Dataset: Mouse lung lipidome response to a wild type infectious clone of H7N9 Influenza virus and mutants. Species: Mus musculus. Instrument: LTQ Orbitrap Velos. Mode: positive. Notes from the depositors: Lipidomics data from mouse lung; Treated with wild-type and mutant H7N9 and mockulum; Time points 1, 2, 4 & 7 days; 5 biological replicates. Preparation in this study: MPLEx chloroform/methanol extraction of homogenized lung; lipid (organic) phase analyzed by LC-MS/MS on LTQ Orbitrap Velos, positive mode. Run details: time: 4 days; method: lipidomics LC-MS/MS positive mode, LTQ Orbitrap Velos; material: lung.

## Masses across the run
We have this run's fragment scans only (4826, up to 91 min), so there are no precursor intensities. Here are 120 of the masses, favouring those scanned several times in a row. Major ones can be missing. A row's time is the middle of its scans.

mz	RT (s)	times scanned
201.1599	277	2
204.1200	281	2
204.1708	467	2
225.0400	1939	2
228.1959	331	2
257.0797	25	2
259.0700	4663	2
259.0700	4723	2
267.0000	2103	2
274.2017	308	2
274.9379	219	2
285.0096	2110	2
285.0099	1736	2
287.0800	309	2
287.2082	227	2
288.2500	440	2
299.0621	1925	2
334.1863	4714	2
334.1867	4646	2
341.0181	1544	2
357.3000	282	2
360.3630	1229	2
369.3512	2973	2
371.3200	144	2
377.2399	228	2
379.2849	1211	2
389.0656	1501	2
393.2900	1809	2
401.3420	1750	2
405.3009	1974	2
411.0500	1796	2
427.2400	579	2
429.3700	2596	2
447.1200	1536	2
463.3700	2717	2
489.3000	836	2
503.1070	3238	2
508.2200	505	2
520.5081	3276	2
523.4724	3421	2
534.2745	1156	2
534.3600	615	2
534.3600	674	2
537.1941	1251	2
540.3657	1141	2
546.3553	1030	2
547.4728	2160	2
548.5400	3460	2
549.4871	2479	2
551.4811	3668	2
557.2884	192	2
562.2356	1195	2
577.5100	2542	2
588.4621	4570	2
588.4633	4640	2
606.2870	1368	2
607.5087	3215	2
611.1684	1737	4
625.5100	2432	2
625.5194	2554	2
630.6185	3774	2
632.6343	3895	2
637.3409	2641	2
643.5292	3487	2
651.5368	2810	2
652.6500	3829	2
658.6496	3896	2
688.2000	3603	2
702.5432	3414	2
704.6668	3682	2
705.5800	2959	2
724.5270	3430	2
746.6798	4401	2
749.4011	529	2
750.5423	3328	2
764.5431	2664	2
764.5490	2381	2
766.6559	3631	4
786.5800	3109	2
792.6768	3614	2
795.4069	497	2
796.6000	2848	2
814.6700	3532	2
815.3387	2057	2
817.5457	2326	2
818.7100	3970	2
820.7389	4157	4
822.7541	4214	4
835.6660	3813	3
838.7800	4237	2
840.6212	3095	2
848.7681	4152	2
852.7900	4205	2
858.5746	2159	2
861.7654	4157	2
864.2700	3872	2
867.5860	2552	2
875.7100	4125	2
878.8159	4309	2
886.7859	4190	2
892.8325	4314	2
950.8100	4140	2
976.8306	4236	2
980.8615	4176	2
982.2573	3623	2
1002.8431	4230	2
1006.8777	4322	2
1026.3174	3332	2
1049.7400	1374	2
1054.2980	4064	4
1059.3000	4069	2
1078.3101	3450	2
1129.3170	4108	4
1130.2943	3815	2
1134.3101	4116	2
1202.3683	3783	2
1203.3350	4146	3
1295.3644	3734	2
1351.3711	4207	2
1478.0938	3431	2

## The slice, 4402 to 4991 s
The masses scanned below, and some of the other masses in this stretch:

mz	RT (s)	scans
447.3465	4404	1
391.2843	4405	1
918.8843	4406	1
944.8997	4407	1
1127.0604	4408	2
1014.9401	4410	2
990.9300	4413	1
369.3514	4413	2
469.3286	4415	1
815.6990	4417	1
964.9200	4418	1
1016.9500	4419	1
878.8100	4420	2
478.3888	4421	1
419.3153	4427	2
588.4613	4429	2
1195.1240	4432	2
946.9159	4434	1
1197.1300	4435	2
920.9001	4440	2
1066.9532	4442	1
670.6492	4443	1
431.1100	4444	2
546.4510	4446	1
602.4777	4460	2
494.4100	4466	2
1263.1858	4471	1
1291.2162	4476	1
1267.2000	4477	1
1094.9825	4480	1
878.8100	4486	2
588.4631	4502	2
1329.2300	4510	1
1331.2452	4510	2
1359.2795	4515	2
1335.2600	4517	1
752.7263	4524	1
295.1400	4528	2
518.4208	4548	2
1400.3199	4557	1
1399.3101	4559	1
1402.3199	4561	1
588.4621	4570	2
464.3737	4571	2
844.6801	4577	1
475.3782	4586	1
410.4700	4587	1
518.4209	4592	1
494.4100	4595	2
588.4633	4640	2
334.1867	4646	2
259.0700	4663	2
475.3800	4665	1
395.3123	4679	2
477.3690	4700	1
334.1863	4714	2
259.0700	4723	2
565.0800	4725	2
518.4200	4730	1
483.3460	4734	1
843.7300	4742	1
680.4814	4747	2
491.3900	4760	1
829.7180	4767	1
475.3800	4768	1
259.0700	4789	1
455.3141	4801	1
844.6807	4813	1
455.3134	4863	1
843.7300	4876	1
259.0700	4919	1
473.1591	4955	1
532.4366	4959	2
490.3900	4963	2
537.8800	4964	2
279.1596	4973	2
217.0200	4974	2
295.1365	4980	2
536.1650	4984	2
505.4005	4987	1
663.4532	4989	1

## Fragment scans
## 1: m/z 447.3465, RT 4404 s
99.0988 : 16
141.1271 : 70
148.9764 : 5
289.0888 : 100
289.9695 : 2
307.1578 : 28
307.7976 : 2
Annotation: Best ion formula, uncertain: C28H47O4+. Much of the strong signal is not assigned to this ion.

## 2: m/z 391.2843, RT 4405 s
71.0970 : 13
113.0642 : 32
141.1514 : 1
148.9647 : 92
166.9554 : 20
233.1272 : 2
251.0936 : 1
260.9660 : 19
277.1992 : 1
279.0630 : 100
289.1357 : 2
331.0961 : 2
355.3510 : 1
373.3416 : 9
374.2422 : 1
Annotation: Best ion formula, uncertain: C24H39O4+. A better scan would help confirm this. Much of the strong signal is not assigned to this ion.

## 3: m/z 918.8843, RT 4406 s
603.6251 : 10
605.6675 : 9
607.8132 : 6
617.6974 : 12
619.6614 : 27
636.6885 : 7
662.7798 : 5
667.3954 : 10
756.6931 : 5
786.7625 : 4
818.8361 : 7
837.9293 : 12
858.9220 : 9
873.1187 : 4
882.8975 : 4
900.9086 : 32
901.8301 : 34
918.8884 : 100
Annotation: Best ion formula, uncertain: C59H116NO5+. A better scan would help confirm this.

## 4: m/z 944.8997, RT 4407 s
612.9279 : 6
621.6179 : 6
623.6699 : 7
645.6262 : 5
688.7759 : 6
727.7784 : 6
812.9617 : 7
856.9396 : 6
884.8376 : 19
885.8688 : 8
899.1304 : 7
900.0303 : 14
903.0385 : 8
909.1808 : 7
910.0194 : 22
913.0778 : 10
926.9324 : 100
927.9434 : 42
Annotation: Best ion formula, uncertain: C61H118NO5+. A better scan would help confirm this. Much of the strong signal is not assigned to this ion.

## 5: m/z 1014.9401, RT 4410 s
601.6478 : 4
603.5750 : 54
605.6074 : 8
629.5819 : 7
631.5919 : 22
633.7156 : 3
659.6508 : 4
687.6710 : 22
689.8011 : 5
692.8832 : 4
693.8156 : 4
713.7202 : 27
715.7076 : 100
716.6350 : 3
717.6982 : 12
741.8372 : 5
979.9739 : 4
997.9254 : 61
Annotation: Best ion formula, uncertain: C65H124NO6+.

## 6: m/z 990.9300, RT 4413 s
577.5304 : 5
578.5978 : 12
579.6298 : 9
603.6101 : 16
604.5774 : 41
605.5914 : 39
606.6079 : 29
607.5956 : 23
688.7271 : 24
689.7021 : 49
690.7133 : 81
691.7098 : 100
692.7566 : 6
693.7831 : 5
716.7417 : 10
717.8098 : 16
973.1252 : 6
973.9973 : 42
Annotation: Best ion formula, uncertain: C63H122NO6+. What was isolated is the M+2 isotope of that ion.

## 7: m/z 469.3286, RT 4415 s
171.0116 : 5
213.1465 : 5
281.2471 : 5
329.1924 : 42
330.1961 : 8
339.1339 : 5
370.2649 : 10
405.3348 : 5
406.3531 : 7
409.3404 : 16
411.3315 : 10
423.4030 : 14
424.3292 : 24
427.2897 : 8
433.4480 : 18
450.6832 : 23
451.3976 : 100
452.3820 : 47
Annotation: Best ion formula, uncertain: C28H46NaO4+. This ion alone may not settle the call.

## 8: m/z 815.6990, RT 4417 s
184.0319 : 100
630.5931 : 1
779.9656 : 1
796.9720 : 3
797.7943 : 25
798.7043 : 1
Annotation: Probably SM 42:1;O2, C47H95N2O6P, as [M+H]+.

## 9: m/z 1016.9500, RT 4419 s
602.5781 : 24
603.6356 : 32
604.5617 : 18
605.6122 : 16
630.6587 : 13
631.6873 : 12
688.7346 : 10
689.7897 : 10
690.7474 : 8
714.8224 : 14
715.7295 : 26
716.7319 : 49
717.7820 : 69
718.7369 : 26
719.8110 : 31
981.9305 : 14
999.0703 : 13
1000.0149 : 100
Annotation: Best ion formula, uncertain: C65H124NO6+. What was isolated is the M+2 isotope of that ion.

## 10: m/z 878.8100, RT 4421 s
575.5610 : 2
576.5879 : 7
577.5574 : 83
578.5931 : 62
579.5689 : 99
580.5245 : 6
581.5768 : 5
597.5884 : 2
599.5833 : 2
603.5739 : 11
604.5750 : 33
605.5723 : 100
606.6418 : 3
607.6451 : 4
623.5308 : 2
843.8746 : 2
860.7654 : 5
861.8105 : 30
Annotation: Best ion formula, uncertain: C55H106NO6+. What was isolated is the M+2 isotope of that ion.

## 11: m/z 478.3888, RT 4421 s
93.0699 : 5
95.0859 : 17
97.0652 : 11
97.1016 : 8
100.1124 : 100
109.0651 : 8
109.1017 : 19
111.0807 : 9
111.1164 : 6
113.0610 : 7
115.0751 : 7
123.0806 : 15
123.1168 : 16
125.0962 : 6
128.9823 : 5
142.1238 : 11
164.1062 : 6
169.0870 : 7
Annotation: Ranked ion formulas (unconfirmed): C29H52NO4+, score 0.82. If C29H52NO4+: assigned product ions: 169.0870 C9H13O3+, 142.1238 C8H16NO+, 125.0962 C8H13O+, 123.1168 C9H15+, 123.0806 C8H11O+, 115.0751 C6H11O2+, 111.1164 C8H15+, 111.0807 C7H11O+, 109.1017 C8H13+, 109.0651 C7H9O+, 100.1124 C6H14N+, 97.1016 C7H13+, 97.0652 C6H9O+, 95.0859 C7H11+, 93.0699 C7H9+.

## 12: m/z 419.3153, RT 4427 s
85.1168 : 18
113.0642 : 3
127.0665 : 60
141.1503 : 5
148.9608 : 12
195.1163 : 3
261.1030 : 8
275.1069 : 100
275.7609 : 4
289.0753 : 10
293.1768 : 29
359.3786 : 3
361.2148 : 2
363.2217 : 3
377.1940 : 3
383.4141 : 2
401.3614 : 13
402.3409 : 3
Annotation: The ion is C26H43O4+. A better scan would help confirm this. Much of the strong signal is not assigned to this ion.

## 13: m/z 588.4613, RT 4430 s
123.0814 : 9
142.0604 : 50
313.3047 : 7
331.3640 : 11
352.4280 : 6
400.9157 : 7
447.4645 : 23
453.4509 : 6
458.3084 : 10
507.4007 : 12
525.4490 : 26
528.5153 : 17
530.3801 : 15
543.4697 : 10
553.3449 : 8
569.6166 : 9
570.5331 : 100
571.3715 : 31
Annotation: Best ion formula, uncertain: C36H62NO5+. A better scan would help confirm this.

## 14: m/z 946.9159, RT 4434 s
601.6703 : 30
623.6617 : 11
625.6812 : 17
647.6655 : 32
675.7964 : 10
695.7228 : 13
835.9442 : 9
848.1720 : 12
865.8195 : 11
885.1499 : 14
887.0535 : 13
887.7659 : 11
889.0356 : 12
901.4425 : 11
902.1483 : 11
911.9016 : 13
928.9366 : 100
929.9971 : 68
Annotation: Best ion formula, uncertain: C61H120NO5+. A better scan would help confirm this.

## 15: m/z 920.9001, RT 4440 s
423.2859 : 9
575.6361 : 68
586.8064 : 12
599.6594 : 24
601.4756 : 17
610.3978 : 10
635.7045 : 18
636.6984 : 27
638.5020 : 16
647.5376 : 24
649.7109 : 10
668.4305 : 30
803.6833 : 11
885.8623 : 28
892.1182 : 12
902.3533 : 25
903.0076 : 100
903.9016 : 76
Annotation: Best ion formula, uncertain: C59H118NO5+.

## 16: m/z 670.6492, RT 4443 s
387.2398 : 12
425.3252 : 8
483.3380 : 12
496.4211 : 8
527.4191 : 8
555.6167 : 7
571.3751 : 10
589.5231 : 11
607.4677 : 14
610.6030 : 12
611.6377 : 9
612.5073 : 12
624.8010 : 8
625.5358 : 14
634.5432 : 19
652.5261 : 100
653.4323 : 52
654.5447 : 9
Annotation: Best ion formula, uncertain: C45H84NO2+.

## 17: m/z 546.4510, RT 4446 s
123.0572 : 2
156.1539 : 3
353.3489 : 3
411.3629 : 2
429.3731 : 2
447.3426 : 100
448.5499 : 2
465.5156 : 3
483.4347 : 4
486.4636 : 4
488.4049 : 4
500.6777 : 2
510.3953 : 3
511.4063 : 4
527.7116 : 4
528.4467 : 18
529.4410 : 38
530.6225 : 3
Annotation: Best ion formula, uncertain: C34H60NO4+. A better scan would help confirm this.

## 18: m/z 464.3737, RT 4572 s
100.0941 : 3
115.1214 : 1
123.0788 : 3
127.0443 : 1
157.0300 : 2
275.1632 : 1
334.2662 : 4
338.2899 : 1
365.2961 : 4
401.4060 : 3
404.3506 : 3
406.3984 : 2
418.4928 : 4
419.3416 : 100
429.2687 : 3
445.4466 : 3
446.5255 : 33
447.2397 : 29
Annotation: Best ion formula, uncertain: C28H50NO4+.
Annotated peaks:
- m/z 419.3416 C26H45NO3+•

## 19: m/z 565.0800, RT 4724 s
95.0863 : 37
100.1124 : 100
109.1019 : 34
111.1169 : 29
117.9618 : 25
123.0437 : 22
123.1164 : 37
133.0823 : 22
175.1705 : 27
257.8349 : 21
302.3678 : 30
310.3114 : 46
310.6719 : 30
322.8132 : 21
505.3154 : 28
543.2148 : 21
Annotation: Best ion formula, uncertain: C16H27N2O16P2+. A better scan would help confirm this.
Ranked candidates for C16H26N2O16P2 [M+H]+:
- dTDP-D-glucose, Cc1cn(C2CC(O)C(COP(=O)(O)OP(=O)(O)OC3OC(CO)C(O)C(O)C3O)O2)c(=O)[nH]c1=O 0.37
- something else 0.63
Annotated peaks:
- m/z 95.0863 C7H11+
- m/z 100.1124 C6H14N+
- m/z 109.1019 C8H13+
- m/z 111.1169 C8H15+
- m/z 123.0437 C7H7O2+
- m/z 123.1164 C9H15+
- m/z 175.1705 C10H23O2+

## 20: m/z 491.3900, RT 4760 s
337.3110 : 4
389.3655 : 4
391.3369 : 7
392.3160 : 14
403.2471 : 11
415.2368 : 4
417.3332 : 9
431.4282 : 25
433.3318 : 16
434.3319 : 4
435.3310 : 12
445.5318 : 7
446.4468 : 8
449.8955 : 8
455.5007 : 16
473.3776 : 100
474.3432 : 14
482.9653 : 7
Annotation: Best ion formula, uncertain: C30H52NO4+. What was isolated is the M+1 isotope of that ion.

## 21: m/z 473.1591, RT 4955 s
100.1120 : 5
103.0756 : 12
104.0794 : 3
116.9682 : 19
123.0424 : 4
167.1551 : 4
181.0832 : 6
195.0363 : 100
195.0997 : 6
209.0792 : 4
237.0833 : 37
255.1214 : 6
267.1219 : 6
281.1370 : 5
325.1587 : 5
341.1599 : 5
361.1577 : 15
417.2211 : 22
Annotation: Small ions: 103.0756 C5H11O2+, 100.1120 C6H14N+.

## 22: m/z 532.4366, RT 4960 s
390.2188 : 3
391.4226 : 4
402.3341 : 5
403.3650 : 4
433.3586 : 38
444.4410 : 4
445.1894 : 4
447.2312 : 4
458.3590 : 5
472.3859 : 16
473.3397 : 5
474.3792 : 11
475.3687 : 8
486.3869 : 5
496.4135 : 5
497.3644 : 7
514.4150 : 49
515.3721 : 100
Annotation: Best ion formula, uncertain: C33H58NO4+. A better scan would help confirm this. Much of the strong signal is not assigned to this ion.

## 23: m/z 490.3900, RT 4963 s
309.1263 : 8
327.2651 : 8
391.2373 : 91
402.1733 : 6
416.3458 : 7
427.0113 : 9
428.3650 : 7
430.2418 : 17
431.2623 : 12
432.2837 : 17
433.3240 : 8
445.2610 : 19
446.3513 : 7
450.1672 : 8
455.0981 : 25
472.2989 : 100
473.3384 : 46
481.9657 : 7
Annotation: Best ion formula, uncertain: C30H52NO4+. A better scan would help confirm this. Much of the strong signal is not assigned to this ion.

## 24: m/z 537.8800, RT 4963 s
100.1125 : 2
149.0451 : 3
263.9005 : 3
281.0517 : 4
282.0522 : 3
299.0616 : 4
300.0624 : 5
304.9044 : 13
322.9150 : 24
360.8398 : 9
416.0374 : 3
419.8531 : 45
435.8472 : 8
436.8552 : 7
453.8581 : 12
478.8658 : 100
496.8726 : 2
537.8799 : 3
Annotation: Reads as inorganic or metal-containing ion.

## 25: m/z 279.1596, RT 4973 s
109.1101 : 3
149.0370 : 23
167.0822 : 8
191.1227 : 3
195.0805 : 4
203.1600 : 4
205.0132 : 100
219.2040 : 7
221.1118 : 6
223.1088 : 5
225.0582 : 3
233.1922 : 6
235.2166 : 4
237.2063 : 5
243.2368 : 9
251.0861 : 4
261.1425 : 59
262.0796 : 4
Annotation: Best ion formula, uncertain: C16H23O4+. A better scan would help confirm this. Much of the strong signal is not assigned to this ion.

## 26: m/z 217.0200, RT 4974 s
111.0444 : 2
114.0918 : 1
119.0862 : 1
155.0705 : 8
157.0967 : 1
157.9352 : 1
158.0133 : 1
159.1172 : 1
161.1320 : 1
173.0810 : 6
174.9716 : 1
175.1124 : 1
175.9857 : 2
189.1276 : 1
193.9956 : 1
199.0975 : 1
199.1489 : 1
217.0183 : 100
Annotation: Not annotated.

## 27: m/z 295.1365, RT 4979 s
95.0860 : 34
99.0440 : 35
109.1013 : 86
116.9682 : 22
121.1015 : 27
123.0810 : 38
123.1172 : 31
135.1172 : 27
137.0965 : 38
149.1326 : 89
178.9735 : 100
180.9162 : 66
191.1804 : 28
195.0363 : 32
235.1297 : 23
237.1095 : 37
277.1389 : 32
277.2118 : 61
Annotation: Small ions: 149.1326 C11H17+, 137.0965 C9H13O+, 135.1172 C10H15+, 123.1172 C9H15+, 123.0810 C8H11O+, 121.1015 C9H13+, 109.1013 C8H13+, 95.0860 C7H11+.

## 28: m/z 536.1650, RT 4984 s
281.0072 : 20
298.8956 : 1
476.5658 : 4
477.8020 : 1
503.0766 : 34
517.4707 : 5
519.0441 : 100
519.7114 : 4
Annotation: Reads as siloxane background ion. A better scan would help confirm this.

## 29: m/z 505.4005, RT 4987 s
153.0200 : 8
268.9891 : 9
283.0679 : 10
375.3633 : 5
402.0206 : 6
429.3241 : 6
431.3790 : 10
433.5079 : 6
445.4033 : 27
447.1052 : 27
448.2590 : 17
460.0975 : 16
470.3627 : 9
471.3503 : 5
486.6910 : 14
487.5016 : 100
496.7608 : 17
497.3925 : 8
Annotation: Best ion formula, uncertain: C30H53N2O4+. A better scan would help confirm this. Much of the strong signal is not assigned to this ion.

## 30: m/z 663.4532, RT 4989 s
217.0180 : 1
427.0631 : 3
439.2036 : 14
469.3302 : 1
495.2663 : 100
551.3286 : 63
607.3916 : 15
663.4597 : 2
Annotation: Likely Tris(2,4-di-tert-butylphenyl)phosphate, CC(C)(C)c1ccc(OP(=O)(Oc2ccc(C(C)(C)C)cc2C(C)(C)C)Oc2ccc(C(C)(C)C)cc2C(C)(C)C)c(C(C)(C)C)c1 (C42H63O4P, [M+H]+). Likely class: Organic phosphoric acids and derivatives.
Ranked candidates for C42H63O4P [M+H]+:
- Tris(2,4-di-tert-butylphenyl)phosphate, CC(C)(C)c1ccc(OP(=O)(Oc2ccc(C(C)(C)C)cc2C(C)(C)C)Oc2ccc(C(C)(C)C)cc2C(C)(C)C)c(C(C)(C)C)c1 0.80
- tris(3,5-ditert-butylphenyl) phosphate, CC(C)(C)c1cc(OP(=O)(Oc2cc(C(C)(C)C)cc(C(C)(C)C)c2)Oc2cc(C(C)(C)C)cc(C(C)(C)C)c2)cc(C(C)(C)C)c1 0.04
- something else 0.16
Annotated peaks:
- m/z 439.2036 C26H32O4P+
- m/z 495.2663 C30H40O4P+
- m/z 551.3286 C34H48O4P+
- m/z 607.3916 C38H56O4P+
- m/z 663.4597 C42H64O4P+ precursor

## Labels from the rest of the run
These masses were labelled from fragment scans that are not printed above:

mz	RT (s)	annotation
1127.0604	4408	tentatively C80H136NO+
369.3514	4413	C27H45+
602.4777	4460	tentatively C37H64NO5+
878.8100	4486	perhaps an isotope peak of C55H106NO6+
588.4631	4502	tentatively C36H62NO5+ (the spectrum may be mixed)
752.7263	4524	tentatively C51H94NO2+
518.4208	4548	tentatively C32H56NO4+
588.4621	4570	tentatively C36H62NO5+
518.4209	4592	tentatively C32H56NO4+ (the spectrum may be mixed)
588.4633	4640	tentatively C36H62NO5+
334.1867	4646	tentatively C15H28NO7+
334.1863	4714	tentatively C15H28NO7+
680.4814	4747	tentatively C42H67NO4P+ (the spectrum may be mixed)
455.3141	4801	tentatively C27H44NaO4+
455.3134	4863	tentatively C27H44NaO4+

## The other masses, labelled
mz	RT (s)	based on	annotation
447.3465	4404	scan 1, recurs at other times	tentatively C28H47O4+ (the spectrum may be mixed) (perhaps background, or a peak's tail)
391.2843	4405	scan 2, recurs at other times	tentatively C24H39O4+ (the spectrum may be mixed) (perhaps background, or a peak's tail)
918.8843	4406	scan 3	tentatively C59H116NO5+
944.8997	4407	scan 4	tentatively C61H118NO5+ (the spectrum may be mixed)
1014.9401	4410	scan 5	tentatively C65H124NO6+
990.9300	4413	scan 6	perhaps an isotope peak of C63H122NO6+
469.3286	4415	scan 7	tentatively C28H46NaO4+
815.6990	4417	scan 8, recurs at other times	likely SM 42:1;O2, C47H95N2O6P [M+H]+ (perhaps background, or a peak's tail)
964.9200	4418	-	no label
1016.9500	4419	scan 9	perhaps an isotope peak of C65H124NO6+
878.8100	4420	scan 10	perhaps an isotope peak of C55H106NO6+
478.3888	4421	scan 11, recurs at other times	no label (perhaps background, or a peak's tail)
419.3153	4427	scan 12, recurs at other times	probably C26H43O4+ (the spectrum may be mixed) (perhaps background, or a peak's tail)
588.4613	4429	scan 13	tentatively C36H62NO5+
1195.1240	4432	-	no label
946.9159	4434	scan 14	tentatively C61H120NO5+
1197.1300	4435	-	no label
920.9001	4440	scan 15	tentatively C59H118NO5+
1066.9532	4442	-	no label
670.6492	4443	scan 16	tentatively C45H84NO2+
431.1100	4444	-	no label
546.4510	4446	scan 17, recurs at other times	tentatively C34H60NO4+ (perhaps background, or a peak's tail)
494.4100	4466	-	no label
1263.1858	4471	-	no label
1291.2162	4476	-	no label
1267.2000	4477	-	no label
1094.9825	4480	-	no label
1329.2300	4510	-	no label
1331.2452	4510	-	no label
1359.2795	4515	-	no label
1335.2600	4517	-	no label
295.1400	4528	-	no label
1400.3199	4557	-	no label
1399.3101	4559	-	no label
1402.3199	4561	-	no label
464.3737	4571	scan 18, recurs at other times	tentatively C28H50NO4+ (perhaps background, or a peak's tail)
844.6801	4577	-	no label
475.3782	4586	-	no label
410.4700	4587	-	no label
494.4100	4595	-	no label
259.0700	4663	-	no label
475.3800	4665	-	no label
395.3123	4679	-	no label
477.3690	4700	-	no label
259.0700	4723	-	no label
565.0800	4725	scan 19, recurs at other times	tentatively C16H27N2O16P2+ (perhaps background, or a peak's tail)
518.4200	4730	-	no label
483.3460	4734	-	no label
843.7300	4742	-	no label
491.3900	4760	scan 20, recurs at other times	perhaps an isotope peak of C30H52NO4+ (perhaps background, or a peak's tail)
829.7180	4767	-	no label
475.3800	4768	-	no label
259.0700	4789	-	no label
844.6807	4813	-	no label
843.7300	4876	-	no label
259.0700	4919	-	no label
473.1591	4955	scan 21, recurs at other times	no label (perhaps background, or a peak's tail)
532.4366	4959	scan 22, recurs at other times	tentatively C33H58NO4+ (the spectrum may be mixed) (perhaps background, or a peak's tail)
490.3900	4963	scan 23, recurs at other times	tentatively C30H52NO4+ (the spectrum may be mixed) (perhaps background, or a peak's tail)
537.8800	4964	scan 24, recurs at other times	probably an inorganic or metal-containing ion (perhaps background, or a peak's tail)
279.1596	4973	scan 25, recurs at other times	tentatively C16H23O4+ (the spectrum may be mixed) (perhaps background, or a peak's tail)
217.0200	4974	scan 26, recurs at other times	no label (perhaps background, or a peak's tail)
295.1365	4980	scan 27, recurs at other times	no label (perhaps background, or a peak's tail)
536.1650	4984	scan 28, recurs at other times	probably a siloxane background ion (perhaps background, or a peak's tail)
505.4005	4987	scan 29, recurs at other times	tentatively C30H53N2O4+ (the spectrum may be mixed) (perhaps background, or a peak's tail)
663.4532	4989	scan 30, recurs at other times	likely Tris(2,4-di-tert-butylphenyl)phosphate, C42H63O4P [M+H]+, usually a lab contaminant (perhaps background, or a peak's tail)